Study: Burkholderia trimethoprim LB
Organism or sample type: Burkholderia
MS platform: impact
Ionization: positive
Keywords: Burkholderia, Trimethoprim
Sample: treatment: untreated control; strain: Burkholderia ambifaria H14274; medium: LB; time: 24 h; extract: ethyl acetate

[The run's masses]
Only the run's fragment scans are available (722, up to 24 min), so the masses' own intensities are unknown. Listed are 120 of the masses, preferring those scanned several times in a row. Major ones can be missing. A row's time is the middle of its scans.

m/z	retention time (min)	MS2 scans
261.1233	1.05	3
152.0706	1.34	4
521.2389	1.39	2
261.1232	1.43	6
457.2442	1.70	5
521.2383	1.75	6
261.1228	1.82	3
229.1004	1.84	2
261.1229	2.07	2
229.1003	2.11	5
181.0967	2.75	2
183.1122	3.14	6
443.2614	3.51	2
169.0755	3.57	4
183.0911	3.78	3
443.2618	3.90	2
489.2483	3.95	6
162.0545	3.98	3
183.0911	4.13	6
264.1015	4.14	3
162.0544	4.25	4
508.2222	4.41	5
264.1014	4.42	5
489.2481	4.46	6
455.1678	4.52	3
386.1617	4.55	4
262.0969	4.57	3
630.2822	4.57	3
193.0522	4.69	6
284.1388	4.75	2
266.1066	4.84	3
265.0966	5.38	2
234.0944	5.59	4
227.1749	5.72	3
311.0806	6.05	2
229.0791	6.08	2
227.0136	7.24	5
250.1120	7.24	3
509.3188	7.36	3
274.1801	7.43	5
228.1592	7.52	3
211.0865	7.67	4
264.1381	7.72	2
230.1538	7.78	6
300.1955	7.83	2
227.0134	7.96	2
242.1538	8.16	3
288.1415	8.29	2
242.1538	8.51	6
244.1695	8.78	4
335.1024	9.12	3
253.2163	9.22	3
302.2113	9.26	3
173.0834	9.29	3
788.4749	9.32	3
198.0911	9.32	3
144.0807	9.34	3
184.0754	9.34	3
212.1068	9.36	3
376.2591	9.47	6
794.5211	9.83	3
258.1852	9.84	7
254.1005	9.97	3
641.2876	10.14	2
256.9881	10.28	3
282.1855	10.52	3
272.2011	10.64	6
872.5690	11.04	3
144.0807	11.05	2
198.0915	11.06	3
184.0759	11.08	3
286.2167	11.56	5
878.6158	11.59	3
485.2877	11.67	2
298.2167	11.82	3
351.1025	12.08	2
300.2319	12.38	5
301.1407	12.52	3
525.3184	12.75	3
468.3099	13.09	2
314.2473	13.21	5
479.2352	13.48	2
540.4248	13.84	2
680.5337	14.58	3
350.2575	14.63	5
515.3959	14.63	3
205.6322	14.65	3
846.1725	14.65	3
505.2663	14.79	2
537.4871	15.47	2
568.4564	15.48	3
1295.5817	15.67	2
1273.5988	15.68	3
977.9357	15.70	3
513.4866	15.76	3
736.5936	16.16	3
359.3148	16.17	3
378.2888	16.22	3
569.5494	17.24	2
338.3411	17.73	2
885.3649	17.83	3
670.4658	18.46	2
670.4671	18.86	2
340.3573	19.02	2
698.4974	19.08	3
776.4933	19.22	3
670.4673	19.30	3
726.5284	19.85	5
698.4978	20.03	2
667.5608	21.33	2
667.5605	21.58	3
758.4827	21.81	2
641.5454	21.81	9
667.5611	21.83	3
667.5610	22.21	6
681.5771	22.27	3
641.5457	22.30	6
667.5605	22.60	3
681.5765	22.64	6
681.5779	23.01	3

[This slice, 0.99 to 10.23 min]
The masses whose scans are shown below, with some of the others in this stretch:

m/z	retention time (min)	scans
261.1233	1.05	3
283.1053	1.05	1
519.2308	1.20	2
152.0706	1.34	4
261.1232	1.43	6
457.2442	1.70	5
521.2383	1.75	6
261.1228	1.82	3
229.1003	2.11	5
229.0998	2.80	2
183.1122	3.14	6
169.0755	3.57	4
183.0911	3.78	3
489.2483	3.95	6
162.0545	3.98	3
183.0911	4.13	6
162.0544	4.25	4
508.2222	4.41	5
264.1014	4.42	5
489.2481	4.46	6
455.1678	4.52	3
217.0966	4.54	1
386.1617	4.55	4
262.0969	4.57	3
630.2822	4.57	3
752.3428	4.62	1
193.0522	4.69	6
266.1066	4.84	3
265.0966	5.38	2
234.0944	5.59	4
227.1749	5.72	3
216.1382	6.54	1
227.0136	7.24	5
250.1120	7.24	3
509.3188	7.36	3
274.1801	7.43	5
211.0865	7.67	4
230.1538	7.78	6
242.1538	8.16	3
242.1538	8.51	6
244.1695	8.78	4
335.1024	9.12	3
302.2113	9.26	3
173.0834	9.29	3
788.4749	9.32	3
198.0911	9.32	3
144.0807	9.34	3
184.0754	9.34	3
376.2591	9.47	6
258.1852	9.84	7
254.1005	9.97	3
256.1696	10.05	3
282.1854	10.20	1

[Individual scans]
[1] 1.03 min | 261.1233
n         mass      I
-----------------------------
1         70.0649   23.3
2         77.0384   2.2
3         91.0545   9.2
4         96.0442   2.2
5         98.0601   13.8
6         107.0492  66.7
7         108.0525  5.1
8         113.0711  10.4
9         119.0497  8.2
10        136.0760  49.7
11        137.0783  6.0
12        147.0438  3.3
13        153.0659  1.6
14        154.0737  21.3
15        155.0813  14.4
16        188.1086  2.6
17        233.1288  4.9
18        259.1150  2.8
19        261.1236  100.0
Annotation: [M+H]+ of cyclo(tyrosyl-prolyl) (C14H16N2O3); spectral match. O=C1C(Cc2ccc(O)cc2)N=C(O)C2CCCN12.
Peak formulas, by exact mass:
  261.1236 precursor
  233.1288 C13H17N2O2+
  188.1086 C12H14NO+
  155.0813 C7H11N2O2+ from *C1N=C(O)C2CCCN2C1=O
  153.0659 C7H9N2O2+ from *C1N=C(O)C2CCCN2C1=O
  147.0438 C9H7O2+
  136.0760 C8H10NO+ tyrosine immonium
  119.0497 C8H7O+
  113.0711 C5H9N2O+
  107.0492 C7H7O+ hydroxybenzyl
  98.0601 C5H8NO+
  91.0545 C7H7+ benzyl/tropylium
  70.0649 C4H8N+ pyrrolinium (proline/pyrrolidine immonium)

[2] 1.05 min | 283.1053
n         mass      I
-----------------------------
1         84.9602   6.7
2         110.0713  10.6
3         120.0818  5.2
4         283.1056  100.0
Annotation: Comes out with scan 1, and the two masses fit one molecule, C14H16N2O3, as [M+H]+ there and [M+Na]+ here. [M+Na]+ of C14H16N2O3; probably cyclo(tyrosyl-prolyl), O=C1NC(Cc2ccc(O)cc2)C(=O)N2CCCC12 or a near isomer. (p = 0.81). Likely class: Carboxylic acids and derivatives. This ion alone may not settle the call.
Peak formulas, by exact mass:
  283.1056 precursor
  120.0818 C8H10N+

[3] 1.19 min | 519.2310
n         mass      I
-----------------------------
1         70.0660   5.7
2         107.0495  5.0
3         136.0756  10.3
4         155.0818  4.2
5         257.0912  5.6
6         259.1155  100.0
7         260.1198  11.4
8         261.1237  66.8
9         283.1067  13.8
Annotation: Best ion formula, uncertain: C21H35N4O11+. A better scan would help confirm this. (p = 0.77).
Peak formulas, by exact mass:
  283.1067 C16H15N2O3+
  261.1237 C14H17N2O3+
  259.1155 C7H19N2O8+
  257.0912 C14H13N2O3+
  155.0818 C7H11N2O2+
  136.0756 C8H10NO+
  107.0495 C7H7O+
  70.0660 C4H8N+

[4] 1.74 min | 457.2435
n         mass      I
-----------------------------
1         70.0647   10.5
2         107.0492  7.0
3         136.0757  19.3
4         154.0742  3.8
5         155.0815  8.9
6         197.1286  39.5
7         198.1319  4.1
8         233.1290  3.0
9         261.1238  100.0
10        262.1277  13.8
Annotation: [M+H]+ of C24H32N4O5; a weak lead is Mabetailiamide, CC(C)C1NC(=O)C2CCCN2C(=O)C(Cc2ccc(O)cc2)NC(=O)C2CCCN2C1=O or something close to it. (p = 0.60).
Peak formulas, by exact mass:
  261.1238 C14H17N2O3+
  197.1286 C10H17N2O2+
  155.0815 C7H11N2O2+
  136.0757 C8H10NO+
  107.0492 C7H7O+
  70.0647 C4H8N+

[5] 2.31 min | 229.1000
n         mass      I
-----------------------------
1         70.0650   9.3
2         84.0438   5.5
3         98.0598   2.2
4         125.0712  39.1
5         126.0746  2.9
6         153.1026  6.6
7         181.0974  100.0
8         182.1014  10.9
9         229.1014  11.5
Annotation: [M+H]+ of C10H16N2O2S; a weak lead is cyclo(methionylpropyl), CSCCC1NC(=O)C2CCCN2C1=O or something close to it. (p = 0.60).
Peak formulas, by exact mass:
  229.1014 precursor
  181.0974 C9H13N2O2+
  153.1026 C8H13N2O+
  125.0712 C6H9N2O+
  84.0438 C4H6NO+
  70.0650 C4H8N+

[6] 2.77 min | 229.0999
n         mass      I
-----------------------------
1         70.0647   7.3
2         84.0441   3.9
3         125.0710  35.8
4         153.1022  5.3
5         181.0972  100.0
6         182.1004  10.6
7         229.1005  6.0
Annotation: [M+H]+ of C10H16N2O2S; a weak lead is cyclo(methionylpropyl), CSCCC1NC(=O)C2CCCN2C1=O or something close to it. (p = 0.60).
Peak formulas, by exact mass:
  229.1005 precursor
  181.0972 C9H13N2O2+
  153.1022 C8H13N2O+
  125.0710 C6H9N2O+
  70.0647 C4H8N+

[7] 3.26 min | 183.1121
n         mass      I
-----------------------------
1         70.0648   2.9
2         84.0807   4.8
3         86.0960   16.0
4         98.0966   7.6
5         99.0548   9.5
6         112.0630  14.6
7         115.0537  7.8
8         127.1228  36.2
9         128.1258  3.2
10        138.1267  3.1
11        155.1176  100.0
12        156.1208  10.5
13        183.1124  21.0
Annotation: Likely formula C9H14N2O2 ([M+H]+, ion C9H15N2O2+). (p = 0.78).
Ranked candidates for C9H14N2O2 [M+H]+:
  Cyclo(dehydroala-Leu), C=C1NC(=O)C(CC(C)C)NC1=O, p=25%
  Brevibactin B, CC=C1NC(=O)C(C(C)C)NC1=O, p=4%
  other, p=71%
Peak formulas, by exact mass:
  183.1124 precursor
  155.1176 C8H15N2O+
  127.1228 C7H15N2+
  99.0548 C4H7N2O+
  98.0966 C6H12N+
  86.0960 C5H12N+
  84.0807 C5H10N+

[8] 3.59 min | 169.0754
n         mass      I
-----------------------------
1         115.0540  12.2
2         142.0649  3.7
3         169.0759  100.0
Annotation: Tentatively Norharman, c1ccc2c(c1)[nH]c1cnccc12 (C11H8N2, [M+H]+). (p = 0.54). Likely class: Indoles and derivatives.
Ranked candidates for C11H8N2 [M+H]+:
  Norharman, c1ccc2c(c1)[nH]c1cnccc12, p=54%
  5-Carboline, c1ccc2c(c1)[nH]c1ccncc12, p=4%
  other, p=42%
Peak formulas, by exact mass:
  169.0759 precursor
  142.0649 C10H8N+
  115.0540 C9H7+

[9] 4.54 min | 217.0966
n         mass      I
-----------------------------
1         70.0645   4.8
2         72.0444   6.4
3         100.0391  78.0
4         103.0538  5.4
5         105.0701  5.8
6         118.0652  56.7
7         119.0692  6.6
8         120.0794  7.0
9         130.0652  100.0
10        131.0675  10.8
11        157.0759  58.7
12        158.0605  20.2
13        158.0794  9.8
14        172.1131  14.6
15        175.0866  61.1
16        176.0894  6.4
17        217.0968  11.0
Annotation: [M+H]+ of C12H12N2O2, probably N-Acetyl-beta-oxotryptamine, CC(=O)NCC(=O)c1c[nH]c2ccccc12. (p = 0.71).
Ranked candidates for C12H12N2O2 [M+H]+:
  N-Acetyl-beta-oxotryptamine, CC(=O)NCC(=O)c1c[nH]c2ccccc12, p=71%
  N-[(1S)-1-(1H-indol-3-yl)-2-oxoethyl]acetamide, CC(=O)NC(C=O)c1c[nH]c2ccccc12, p=4%
  other, p=25%
Peak formulas, by exact mass:
  217.0968 precursor
  175.0866 C10H11N2O+
  158.0605 C10H8NO+ from *CC(=O)c1c[nH]c2ccccc12
  157.0759 C10H9N2+
  130.0652 C9H8N+ indolylmethyl (quinolinium)
  118.0652 C8H8N+ from *c1c[nH]c2ccccc12
  105.0701 C8H9+
  103.0538 C8H7+
  100.0391 C4H6NO2+ from *C(=O)CNC(C)=O
  72.0444 C3H6NO+
  70.0645 C4H8N+

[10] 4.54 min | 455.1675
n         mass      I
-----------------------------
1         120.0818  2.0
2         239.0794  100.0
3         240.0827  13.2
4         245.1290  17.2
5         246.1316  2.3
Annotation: Elutes with scan 9, and together they fit one molecule, C12H12N2O2, as [M+H]+ there and [2M+Na]+ here. That would make the ion C24H24N4NaO4+.

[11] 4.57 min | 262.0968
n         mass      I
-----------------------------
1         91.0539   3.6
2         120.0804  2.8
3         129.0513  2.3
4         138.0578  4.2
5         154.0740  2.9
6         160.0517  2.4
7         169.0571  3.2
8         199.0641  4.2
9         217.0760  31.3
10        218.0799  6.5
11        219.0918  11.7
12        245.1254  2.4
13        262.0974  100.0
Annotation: Likely formula C16H11N3O ([M+H]+, ion C16H12N3O+). (p = 0.90).
Ranked candidates for C16H11N3O [M+H]+:
  10H-indolo[3,2-b]quinoline-11-carboxamide, NC(=O)c1c2ccccc2nc2c1[nH]c1ccccc12, p=49%
  5-cyanobenzo[b][1]benzazepine-11-carboxamide, N#CC1=Cc2ccccc2N(C(N)=O)c2ccccc21, p=3%
  other, p=48%
Peak formulas, by exact mass:
  262.0974 precursor
  219.0918 C15H11N2+
  217.0760 C15H9N2+
  160.0517 C8H6N3O+
  91.0539 C7H7+

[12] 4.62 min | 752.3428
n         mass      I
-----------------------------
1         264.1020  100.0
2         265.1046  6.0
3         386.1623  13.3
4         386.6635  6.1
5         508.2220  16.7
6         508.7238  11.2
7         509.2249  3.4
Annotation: Likely formula C35H51N7O8S ([M+Na]+, ion C35H51N7NaO8S+). This ion alone may not settle the call. (p = 0.78)

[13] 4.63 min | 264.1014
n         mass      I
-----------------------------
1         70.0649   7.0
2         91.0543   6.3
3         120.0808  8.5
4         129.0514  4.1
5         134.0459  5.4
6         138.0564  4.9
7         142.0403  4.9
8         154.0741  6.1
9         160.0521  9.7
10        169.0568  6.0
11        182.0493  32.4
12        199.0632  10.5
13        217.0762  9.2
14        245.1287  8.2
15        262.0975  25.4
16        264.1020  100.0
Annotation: By mass alone: 138.0564 C7H8NO2+, 120.0808 C8H10N+, 91.0543 C7H7+, 70.0649 C4H8N+.

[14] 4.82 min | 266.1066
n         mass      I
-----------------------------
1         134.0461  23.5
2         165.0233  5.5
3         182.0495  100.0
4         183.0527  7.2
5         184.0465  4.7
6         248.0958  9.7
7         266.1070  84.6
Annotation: [M+H]+ of C11H15N5OS, probably CSc1nc(NCC=C(C)CO)c2[nH]cnc2n1. (p = 0.73). Likely class: Imidazopyrimidines.
Ranked candidates for C11H15N5OS [M+H]+:
  CSc1nc(NCC=C(C)CO)c2[nH]cnc2n1, p=73%
  other, p=27%
Peak formulas, by exact mass:
  266.1070 precursor
  248.0958 C11H14N5S+
  182.0495 C6H8N5S+ from *Nc1nc(SC)nc2nc[nH]c12
  165.0233 C6H5N4S+ from *c1nc(SC)nc2nc[nH]c12
  134.0461 C5H4N5+

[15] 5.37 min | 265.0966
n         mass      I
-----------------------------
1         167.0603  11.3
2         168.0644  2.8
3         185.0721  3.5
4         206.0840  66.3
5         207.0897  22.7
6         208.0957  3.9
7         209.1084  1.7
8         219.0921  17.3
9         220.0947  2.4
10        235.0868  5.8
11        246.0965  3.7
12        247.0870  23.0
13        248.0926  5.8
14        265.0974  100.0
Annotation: [M+H]+ of C16H12N2O2, probably Perlolyrine, OCc1ccc(-c2nccc3c2[nH]c2ccccc23)o1. (p = 0.74).
Ranked candidates for C16H12N2O2 [M+H]+:
  Perlolyrine, OCc1ccc(-c2nccc3c2[nH]c2ccccc23)o1, p=74%
  other, p=26%
Peak formulas, by exact mass:
  265.0974 precursor
  247.0870 C16H11N2O+
  235.0868 C15H11N2O+
  219.0921 C15H11N2+
  185.0721 C11H9N2O+
  167.0603 C11H7N2+ from *c1nccc2c1[nH]c1ccccc12

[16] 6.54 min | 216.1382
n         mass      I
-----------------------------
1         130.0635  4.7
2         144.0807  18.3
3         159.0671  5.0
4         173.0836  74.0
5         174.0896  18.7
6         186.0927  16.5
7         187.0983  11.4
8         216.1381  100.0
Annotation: [M+H]+ of C14H17NO; a weak lead is 2-butyl-3-methyl-1H-quinolin-4-one, CCCCc1[nH]c2ccccc2c(=O)c1C or something close to it. (p = 0.52). Likely class: Quinolines and derivatives.
Ranked candidates for C14H17NO [M+H]+:
  2-butyl-3-methyl-1H-quinolin-4-one, CCCCc1[nH]c2ccccc2c(=O)c1C, p=43%
  other, p=57%
Peak formulas, by exact mass:
  216.1381 precursor
  186.0927 C12H12NO+
  144.0807 C10H10N+

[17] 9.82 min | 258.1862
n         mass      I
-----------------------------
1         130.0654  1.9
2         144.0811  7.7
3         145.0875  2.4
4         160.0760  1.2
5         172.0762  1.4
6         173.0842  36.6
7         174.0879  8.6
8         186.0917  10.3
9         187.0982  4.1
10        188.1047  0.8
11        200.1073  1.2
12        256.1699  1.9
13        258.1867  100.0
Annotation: [M+H]+ of HMHQ (C17H23NO); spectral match. CCCCCCCc1nc2ccccc2c(O)c1C.
Peak formulas, by exact mass:
  258.1867 precursor
  200.1073 C13H14NO+ from *CCCc1nc2ccccc2c(O)c1C
  186.0917 C12H12NO+ from *CCc1nc2ccccc2c(O)c1C
  172.0762 C11H10NO+ from *Cc1nc2ccccc2c(O)c1C
  160.0760 C10H10NO+ from *c1nc2ccccc2c(O)c1C
  144.0811 C10H10N+
  130.0654 C9H8N+

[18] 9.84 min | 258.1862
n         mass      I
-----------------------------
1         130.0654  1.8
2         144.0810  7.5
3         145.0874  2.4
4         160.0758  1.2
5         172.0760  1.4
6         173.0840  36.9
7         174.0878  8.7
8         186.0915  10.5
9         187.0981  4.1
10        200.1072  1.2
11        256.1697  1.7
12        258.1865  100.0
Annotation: C17H23NO, seen as [M+H]+. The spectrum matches HMHQ, CCCCCCCc1nc2ccccc2c(O)c1C (MSI level 2).
Peak formulas, by exact mass:
  258.1865 precursor
  200.1072 C13H14NO+ from *CCCc1nc2ccccc2c(O)c1C
  186.0915 C12H12NO+ from *CCc1nc2ccccc2c(O)c1C
  172.0760 C11H10NO+ from *Cc1nc2ccccc2c(O)c1C
  160.0758 C10H10NO+ from *c1nc2ccccc2c(O)c1C
  144.0810 C10H10N+
  130.0654 C9H8N+

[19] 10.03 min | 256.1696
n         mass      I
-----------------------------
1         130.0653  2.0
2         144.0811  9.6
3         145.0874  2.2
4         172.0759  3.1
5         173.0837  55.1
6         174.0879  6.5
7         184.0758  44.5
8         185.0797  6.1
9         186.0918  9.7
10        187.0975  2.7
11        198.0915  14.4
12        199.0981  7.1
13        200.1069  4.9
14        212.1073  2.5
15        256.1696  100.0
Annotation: 2-(2-Heptenyl)-3-methyl-4-quinolinol, C17H21NO, [M+H]+, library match (level 2). SMILES CCCCC=CCc1[nH]c2ccccc2c(=O)c1C.
Peak formulas, by exact mass:
  256.1696 precursor
  212.1073 C14H14NO+
  200.1069 C13H14NO+ from *C=CCc1[nH]c2ccccc2c(=O)c1C
  198.0915 C13H12NO+ from *C=CCc1[nH]c2ccccc2c(=O)c1C
  186.0918 C12H12NO+
  184.0758 C12H10NO+
  172.0759 C11H10NO+ from *Cc1[nH]c2ccccc2c(=O)c1C
  144.0811 C10H10N+
  130.0653 C9H8N+

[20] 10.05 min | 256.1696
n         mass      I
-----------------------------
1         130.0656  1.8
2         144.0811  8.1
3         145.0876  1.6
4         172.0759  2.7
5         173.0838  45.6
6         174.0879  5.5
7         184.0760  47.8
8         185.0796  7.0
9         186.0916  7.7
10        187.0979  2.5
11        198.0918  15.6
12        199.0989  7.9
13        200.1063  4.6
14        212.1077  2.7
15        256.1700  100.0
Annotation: [M+H]+, C17H21NO, CCCCC=CCc1[nH]c2ccccc2c(=O)c1C, 2-(2-Heptenyl)-3-methyl-4-quinolinol [level 2].
Peak formulas, by exact mass:
  256.1700 precursor
  212.1077 C14H14NO+
  200.1063 C13H14NO+ from *C=CCc1[nH]c2ccccc2c(=O)c1C
  198.0918 C13H12NO+ from *C=CCc1[nH]c2ccccc2c(=O)c1C
  186.0916 C12H12NO+
  184.0760 C12H10NO+
  172.0759 C11H10NO+ from *Cc1[nH]c2ccccc2c(=O)c1C
  144.0811 C10H10N+
  130.0656 C9H8N+

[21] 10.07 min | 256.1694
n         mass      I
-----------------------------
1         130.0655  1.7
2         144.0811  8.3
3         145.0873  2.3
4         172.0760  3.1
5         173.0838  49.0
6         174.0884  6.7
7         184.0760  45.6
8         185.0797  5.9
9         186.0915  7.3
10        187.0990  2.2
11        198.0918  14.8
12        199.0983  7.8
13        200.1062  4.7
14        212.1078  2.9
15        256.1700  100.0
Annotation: Putatively 2-(2-Heptenyl)-3-methyl-4-quinolinol (C17H21NO, [M+H]+): CCCCC=CCc1[nH]c2ccccc2c(=O)c1C.
Peak formulas, by exact mass:
  256.1700 precursor
  212.1078 C14H14NO+
  200.1062 C13H14NO+ from *C=CCc1[nH]c2ccccc2c(=O)c1C
  198.0918 C13H12NO+ from *C=CCc1[nH]c2ccccc2c(=O)c1C
  186.0915 C12H12NO+
  184.0760 C12H10NO+
  172.0760 C11H10NO+ from *Cc1[nH]c2ccccc2c(=O)c1C
  144.0811 C10H10N+
  130.0655 C9H8N+

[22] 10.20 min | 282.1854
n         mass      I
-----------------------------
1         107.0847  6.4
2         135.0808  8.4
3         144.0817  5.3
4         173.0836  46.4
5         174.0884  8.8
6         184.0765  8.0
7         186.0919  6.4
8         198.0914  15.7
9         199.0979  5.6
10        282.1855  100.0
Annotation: Likely formula C19H23NO ([M+H]+, ion C19H24NO+). (p = 0.95).
Ranked candidates for C19H23NO [M+H]+:
  CCCC=CCC=CCc1[nH]c2ccccc2c(=O)c1C (in silico), p=12%
  other, p=88%
Peak formulas, by exact mass:
  282.1855 precursor
  198.0914 C13H12NO+
  186.0919 C12H12NO+
  184.0765 C12H10NO+
  144.0817 C10H10N+
  135.0808 C9H11O+
  107.0847 C8H11+

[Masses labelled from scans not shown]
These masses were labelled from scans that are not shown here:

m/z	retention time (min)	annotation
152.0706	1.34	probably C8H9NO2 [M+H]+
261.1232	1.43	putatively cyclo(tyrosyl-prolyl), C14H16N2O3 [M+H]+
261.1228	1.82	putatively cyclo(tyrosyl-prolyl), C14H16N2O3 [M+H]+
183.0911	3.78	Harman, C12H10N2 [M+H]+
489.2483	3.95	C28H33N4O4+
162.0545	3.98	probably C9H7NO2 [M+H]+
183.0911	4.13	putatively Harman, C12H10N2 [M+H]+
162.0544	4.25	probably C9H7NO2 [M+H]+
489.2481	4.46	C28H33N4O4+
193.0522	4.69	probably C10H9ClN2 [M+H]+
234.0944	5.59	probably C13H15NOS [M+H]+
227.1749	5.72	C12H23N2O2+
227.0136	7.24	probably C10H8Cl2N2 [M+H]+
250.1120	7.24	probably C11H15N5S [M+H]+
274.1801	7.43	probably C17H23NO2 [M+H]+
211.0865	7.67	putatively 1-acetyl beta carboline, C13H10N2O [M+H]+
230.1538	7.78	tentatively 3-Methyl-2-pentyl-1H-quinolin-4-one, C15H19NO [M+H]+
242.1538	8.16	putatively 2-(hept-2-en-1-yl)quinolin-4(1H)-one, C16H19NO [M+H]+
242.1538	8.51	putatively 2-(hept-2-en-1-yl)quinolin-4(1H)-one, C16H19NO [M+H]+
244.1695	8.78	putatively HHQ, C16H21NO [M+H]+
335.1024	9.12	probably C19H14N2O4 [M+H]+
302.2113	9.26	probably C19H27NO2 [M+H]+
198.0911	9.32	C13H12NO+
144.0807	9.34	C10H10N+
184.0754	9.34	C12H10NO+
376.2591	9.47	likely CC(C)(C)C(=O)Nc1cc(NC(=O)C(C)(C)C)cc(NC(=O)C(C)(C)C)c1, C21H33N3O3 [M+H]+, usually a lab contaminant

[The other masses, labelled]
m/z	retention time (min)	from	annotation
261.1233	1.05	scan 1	putatively cyclo(tyrosyl-prolyl), C14H16N2O3 [M+H]+
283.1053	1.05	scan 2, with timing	probably [M+Na]+ of the molecule that gives 261.1233 (putatively cyclo(tyrosyl-prolyl))
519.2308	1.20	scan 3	tentatively C21H35N4O11+
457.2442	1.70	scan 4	tentatively Mabetailiamide or an isomer, C24H32N4O5 [M+H]+
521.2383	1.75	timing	probably [2M+H]+ of the molecule that gives 261.1228 (putatively cyclo(tyrosyl-prolyl))
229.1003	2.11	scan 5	tentatively cyclo(methionylpropyl) or an isomer, C10H16N2O2S [M+H]+
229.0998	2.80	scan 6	tentatively cyclo(methionylpropyl) or an isomer, C10H16N2O2S [M+H]+
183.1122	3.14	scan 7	probably C9H14N2O2 [M+H]+
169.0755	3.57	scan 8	tentatively Norharman, C11H8N2 [M+H]+
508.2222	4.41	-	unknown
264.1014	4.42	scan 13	unknown
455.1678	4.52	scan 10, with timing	probably [2M+Na]+ of the molecule that gives 217.0966 (likely N-Acetyl-beta-oxotryptamine)
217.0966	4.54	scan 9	likely N-Acetyl-beta-oxotryptamine, C12H12N2O2 [M+H]+
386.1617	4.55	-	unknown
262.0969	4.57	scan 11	probably C16H11N3O [M+H]+
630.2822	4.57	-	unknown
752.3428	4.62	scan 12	probably C35H51N7O8S [M+Na]+
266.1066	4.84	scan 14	likely CSc1nc(NCC=C(C)CO)c2[nH]cnc2n1, C11H15N5OS [M+H]+
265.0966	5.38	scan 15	likely Perlolyrine, C16H12N2O2 [M+H]+
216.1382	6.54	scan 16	tentatively 2-butyl-3-methyl-1H-quinolin-4-one or an isomer, C14H17NO [M+H]+
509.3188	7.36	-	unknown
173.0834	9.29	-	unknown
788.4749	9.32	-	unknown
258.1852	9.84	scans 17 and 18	putatively HMHQ, C17H23NO [M+H]+
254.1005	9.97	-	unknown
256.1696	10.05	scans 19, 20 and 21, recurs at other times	putatively 2-(2-Heptenyl)-3-methyl-4-quinolinol, C17H21NO [M+H]+ (perhaps background, or a peak's tail)
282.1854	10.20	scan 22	probably C19H23NO [M+H]+

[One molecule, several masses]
- At 1.05 min, 2 masses probably come from one molecule, putatively cyclo(tyrosyl-prolyl) (C14H16N2O3): 261.1233 [M+H]+ and 283.1053 [M+Na]+.
- At 1.82 min, 2 masses probably come from one molecule, putatively cyclo(tyrosyl-prolyl) (C14H16N2O3): 261.1228 [M+H]+ and 521.2383 [2M+H]+.
- At 4.54 min, 2 masses probably come from one molecule, likely N-Acetyl-beta-oxotryptamine (C12H12N2O2): 217.0966 [M+H]+ and 455.1678 [2M+Na]+.